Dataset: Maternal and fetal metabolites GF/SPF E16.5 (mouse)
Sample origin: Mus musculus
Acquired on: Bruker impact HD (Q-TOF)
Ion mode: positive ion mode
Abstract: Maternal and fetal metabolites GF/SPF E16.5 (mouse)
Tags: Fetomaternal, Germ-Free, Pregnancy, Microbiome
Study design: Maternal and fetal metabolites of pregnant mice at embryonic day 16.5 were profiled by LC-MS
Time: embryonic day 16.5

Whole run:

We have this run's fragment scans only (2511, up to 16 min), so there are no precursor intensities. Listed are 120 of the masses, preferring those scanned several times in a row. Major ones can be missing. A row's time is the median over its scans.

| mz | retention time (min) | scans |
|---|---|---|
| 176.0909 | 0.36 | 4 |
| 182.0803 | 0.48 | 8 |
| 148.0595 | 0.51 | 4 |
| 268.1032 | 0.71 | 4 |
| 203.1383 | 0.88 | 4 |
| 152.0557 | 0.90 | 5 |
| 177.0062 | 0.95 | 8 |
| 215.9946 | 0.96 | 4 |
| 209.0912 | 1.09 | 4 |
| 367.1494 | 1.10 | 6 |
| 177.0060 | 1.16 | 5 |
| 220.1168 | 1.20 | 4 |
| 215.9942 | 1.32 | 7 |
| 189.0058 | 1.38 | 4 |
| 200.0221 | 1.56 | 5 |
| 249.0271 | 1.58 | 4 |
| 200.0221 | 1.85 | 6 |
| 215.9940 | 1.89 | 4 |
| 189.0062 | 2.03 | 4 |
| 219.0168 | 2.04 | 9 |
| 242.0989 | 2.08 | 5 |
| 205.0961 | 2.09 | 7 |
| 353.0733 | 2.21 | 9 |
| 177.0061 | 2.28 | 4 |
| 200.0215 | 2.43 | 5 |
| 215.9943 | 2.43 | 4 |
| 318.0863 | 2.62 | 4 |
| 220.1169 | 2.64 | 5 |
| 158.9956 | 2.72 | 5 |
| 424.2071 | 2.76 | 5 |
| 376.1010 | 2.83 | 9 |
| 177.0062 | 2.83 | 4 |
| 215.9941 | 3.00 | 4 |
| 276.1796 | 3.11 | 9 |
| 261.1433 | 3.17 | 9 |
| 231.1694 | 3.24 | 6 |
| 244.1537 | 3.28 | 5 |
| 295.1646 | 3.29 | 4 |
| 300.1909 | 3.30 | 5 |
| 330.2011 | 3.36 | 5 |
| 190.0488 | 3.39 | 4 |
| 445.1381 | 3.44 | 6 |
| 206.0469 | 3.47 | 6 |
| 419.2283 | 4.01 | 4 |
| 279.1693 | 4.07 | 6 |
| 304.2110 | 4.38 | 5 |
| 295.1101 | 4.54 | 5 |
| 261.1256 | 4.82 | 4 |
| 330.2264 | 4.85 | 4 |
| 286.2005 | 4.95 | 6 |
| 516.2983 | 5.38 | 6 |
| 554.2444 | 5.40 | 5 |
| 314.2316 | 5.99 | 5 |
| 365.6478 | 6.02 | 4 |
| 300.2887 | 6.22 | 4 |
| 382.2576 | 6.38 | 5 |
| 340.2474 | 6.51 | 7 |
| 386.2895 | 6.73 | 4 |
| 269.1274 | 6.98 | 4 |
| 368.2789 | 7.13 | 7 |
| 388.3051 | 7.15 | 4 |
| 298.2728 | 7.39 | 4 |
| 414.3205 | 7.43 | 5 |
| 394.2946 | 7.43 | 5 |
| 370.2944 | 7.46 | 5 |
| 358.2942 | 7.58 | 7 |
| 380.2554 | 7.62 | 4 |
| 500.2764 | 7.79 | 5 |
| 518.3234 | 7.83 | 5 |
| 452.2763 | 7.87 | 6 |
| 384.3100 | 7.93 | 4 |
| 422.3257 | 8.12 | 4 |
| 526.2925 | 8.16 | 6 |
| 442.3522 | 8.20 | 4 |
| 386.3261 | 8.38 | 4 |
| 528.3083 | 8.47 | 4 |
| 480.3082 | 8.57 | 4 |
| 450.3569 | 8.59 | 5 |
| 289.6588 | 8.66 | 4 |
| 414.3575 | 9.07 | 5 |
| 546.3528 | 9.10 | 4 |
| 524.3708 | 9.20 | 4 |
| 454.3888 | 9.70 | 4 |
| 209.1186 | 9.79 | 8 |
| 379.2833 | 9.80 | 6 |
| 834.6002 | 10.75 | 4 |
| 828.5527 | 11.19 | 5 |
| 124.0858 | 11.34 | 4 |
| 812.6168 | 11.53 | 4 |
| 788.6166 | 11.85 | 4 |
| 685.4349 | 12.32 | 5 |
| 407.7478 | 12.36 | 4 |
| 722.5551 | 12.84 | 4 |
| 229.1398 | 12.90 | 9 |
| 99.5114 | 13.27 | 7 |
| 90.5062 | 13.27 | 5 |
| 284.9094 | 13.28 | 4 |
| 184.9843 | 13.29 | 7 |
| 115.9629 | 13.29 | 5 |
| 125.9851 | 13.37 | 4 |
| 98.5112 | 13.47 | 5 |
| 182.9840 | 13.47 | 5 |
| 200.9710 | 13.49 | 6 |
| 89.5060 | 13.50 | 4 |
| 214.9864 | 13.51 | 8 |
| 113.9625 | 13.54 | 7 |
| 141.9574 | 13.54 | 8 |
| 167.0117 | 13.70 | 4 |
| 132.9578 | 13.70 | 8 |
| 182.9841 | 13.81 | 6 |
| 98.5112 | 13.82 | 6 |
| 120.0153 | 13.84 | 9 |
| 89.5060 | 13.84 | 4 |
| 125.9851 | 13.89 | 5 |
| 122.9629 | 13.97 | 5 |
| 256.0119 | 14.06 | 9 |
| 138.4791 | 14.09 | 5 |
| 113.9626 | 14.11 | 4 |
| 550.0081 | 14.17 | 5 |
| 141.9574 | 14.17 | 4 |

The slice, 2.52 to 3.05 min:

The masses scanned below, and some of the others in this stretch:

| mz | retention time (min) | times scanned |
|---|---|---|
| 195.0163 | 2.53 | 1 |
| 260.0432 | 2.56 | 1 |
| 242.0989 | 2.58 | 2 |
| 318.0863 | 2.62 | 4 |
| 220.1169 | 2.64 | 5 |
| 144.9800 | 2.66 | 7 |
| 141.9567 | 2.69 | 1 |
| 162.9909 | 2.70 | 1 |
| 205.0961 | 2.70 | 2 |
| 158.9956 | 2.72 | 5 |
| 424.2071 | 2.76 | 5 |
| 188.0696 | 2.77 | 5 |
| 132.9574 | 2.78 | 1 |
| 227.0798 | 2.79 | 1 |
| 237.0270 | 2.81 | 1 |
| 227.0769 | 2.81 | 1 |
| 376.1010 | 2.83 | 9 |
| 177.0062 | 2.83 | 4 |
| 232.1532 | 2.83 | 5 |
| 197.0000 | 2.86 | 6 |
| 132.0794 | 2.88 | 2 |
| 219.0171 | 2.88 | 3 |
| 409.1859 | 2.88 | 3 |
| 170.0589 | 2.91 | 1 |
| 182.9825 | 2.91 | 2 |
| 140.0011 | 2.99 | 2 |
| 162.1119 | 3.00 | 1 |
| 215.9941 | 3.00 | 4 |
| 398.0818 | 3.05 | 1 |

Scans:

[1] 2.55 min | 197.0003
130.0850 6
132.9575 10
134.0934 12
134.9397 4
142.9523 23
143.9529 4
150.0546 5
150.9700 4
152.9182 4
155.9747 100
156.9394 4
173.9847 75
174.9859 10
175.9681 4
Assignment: Reads as inorganic or metal-containing ion.

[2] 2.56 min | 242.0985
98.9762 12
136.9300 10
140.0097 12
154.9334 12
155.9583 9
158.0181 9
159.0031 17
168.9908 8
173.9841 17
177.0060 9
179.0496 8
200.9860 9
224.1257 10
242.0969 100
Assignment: Composition C9H17NNaO5+; not identified further. This ion alone may not settle the call.

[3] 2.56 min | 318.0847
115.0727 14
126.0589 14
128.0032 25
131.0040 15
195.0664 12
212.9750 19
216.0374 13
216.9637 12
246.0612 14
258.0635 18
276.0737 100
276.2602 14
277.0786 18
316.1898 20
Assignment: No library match. No confident formula. Losses from the precursor: C2H2O to 276.0737, C2H4O2 to 258.0635.

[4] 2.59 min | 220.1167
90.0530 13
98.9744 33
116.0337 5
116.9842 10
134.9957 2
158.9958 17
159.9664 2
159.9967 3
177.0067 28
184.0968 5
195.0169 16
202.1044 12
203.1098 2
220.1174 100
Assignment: Composition C9H18NO5+; not identified further.

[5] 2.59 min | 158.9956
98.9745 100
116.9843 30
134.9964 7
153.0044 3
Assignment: Reads as inorganic or metal-containing ion.

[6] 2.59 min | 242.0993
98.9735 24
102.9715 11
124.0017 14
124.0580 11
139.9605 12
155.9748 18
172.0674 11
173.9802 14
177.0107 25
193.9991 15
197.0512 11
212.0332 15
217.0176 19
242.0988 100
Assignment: Composition C9H17NNaO5+; not identified further. This ion alone may not settle the call. Much of the strong signal is not assigned to this ion.

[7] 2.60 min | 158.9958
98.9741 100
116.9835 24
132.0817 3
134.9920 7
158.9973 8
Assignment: Reads as inorganic or metal-containing ion.

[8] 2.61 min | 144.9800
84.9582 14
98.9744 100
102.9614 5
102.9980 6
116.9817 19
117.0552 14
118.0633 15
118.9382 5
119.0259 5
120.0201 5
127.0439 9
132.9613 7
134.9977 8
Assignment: Reads as inorganic or metal-containing ion.

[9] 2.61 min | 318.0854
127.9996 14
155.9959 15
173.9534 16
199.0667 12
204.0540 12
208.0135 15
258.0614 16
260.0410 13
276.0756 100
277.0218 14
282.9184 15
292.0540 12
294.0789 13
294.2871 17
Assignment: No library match. No confident formula. Losses from the precursor: C2H2O to 276.0756, C2H4O2 to 258.0614.

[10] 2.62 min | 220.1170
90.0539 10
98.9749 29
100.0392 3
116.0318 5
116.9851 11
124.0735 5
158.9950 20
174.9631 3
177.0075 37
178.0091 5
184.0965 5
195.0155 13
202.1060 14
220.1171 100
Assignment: Composition C9H18NO5+; not identified further.

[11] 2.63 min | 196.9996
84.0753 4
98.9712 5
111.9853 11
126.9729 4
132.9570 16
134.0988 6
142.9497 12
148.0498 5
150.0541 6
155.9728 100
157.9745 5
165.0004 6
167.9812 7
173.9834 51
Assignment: Reads as inorganic or metal-containing ion.

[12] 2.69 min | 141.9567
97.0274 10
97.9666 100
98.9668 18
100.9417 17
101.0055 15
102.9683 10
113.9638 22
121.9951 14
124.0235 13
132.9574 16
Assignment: Reads as inorganic or metal-containing ion.

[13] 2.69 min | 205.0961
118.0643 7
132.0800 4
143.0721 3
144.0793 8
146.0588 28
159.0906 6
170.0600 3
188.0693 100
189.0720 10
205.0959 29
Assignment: Tryptophan, C11H12N2O2, [M+H]+, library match (level 2). SMILES C(N)(Cc1c[nH]c2ccccc12)C(=O)O The spectrum does not separate it from O=C(O)CNCc1c[nH]c2ccccc12. Belongs to Organoheterocyclic compounds / Indoles and derivatives.

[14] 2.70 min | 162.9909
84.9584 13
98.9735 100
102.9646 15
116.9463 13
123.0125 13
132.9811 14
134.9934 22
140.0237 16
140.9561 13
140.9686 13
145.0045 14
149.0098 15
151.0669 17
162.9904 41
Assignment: Reads as inorganic or metal-containing ion. This scan alone may not settle the call.

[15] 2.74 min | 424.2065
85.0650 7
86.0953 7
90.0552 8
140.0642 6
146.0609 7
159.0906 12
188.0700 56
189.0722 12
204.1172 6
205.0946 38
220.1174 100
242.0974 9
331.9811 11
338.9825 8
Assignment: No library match. No confident formula. Small ions: 90.0552 C3H8NO2+, 86.0953 C5H12N+.

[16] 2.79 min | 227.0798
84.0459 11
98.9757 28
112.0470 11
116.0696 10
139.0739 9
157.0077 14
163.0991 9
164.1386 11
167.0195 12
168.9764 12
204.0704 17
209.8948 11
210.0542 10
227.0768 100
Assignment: Best ion formula, uncertain: C11H12N2NaO2+. This ion alone may not settle the call.

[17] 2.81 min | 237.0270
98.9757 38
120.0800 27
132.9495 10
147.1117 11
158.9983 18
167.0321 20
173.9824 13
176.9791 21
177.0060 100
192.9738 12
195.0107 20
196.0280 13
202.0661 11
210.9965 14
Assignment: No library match. No confident formula. Losses from the precursor: C2H4O2 to 177.0060.

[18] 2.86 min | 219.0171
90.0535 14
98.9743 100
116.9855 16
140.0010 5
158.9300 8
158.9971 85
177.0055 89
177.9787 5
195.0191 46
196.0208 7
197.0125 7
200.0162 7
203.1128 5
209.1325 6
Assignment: Reads as metal adduct ion.

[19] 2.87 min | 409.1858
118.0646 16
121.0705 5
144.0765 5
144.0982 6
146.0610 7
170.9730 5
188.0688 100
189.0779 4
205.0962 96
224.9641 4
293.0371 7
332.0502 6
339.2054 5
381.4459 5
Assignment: Composition C22H25N4O4+; not identified further.

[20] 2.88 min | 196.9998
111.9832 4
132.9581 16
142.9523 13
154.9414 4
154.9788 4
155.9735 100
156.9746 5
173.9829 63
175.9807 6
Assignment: Reads as inorganic or metal-containing ion.

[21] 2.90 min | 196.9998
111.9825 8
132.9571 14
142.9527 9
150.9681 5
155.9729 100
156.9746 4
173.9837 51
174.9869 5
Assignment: Reads as inorganic or metal-containing ion.

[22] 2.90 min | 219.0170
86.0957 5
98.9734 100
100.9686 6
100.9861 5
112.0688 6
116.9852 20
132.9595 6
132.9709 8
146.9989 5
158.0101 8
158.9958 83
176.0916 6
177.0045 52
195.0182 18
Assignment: Reads as metal adduct ion.

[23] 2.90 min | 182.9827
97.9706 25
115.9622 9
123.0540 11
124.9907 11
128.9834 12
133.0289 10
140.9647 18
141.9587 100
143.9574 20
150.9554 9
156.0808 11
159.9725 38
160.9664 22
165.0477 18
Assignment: Reads as inorganic or metal-containing ion. This scan alone may not settle the call.

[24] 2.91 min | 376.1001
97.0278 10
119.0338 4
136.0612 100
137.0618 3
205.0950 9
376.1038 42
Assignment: C12H19N5O7P+; most likely C12H18N5O7P as [M+H]+. No structure assigned. Class: Purine nucleotides.
Candidates for C12H18N5O7P [M+H]+, with the chance of each: CCOP(=O)(O)OCC1OC(n2cnc3c(N)ncnc32)C(O)C1O (0.26); other (0.74)

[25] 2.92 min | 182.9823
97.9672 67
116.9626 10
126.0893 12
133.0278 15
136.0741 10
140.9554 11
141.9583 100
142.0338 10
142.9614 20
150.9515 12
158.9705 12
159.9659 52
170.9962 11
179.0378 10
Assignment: Reads as inorganic or metal-containing ion. This scan alone may not settle the call.

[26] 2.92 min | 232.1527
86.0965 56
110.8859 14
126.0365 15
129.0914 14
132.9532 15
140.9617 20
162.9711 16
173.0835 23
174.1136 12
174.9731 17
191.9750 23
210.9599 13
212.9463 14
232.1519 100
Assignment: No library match. No confident formula. Small ions: 129.0914 C7H13O2+, 86.0965 C5H12N+.

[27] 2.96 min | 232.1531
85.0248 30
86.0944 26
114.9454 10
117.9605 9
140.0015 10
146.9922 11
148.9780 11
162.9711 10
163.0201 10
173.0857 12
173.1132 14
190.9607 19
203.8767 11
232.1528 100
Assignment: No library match. No confident formula. Losses from the precursor: C6H10O4 to 86.0944. Small ions: 86.0944 C5H12N+.

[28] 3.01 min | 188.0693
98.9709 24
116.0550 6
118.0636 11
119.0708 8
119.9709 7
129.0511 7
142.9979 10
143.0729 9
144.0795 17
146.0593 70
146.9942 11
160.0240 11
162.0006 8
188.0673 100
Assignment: This mass peaks at the same time as that of scan 13, and the two masses fit one molecule, C11H12N2O2, as [M+H]+ there and [M+H-NH3]+ here. From this scan alone: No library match. No confident formula. Losses from the precursor: C2H2O to 146.0593, CO2 to 144.0795.

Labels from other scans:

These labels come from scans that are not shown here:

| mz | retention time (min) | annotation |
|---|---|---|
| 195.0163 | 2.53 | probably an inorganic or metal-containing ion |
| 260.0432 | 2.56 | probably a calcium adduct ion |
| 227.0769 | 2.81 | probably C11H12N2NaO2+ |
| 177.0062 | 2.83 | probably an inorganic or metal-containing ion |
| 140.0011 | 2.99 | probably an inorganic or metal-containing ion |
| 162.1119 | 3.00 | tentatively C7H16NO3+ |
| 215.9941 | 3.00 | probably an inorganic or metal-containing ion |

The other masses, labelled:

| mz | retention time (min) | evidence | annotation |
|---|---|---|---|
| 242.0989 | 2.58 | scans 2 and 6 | probably C9H17NNaO5+ |
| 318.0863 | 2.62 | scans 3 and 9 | unassigned |
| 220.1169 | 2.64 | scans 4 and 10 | probably C9H18NO5+ |
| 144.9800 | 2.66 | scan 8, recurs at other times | probably an inorganic or metal-containing ion (perhaps background, or a peak's tail) |
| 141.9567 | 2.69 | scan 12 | probably an inorganic or metal-containing ion |
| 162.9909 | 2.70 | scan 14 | probably an inorganic or metal-containing ion |
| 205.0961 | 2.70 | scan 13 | putatively Tryptophan or an isomer, C11H12N2O2 [M+H]+ |
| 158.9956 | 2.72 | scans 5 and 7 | probably an inorganic or metal-containing ion |
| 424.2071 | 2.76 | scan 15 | unassigned |
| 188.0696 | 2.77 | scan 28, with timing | probably [M+H-NH3]+ of the molecule that gives 205.0961 (putatively Tryptophan or an isomer) |
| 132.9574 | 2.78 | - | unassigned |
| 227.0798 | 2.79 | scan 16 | tentatively C11H12N2NaO2+ |
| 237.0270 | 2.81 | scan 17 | unassigned |
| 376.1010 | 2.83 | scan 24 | probably C12H18N5O7P [M+H]+ |
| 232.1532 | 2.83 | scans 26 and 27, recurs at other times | unassigned (perhaps background, or a peak's tail) |
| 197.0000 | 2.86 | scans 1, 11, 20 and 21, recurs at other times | probably an inorganic or metal-containing ion (perhaps background, or a peak's tail) |
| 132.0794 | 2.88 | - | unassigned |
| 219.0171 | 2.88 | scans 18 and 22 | probably a metal adduct ion |
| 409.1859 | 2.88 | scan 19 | C22H25N4O4+ |
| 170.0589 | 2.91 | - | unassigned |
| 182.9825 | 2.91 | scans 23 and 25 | probably an inorganic or metal-containing ion |
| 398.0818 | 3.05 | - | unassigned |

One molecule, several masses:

- At 2.70 min, 2 masses probably come from one molecule, putatively Tryptophan or an isomer (C11H12N2O2): 205.0961 [M+H]+ and 188.0696 [M+H-NH3]+.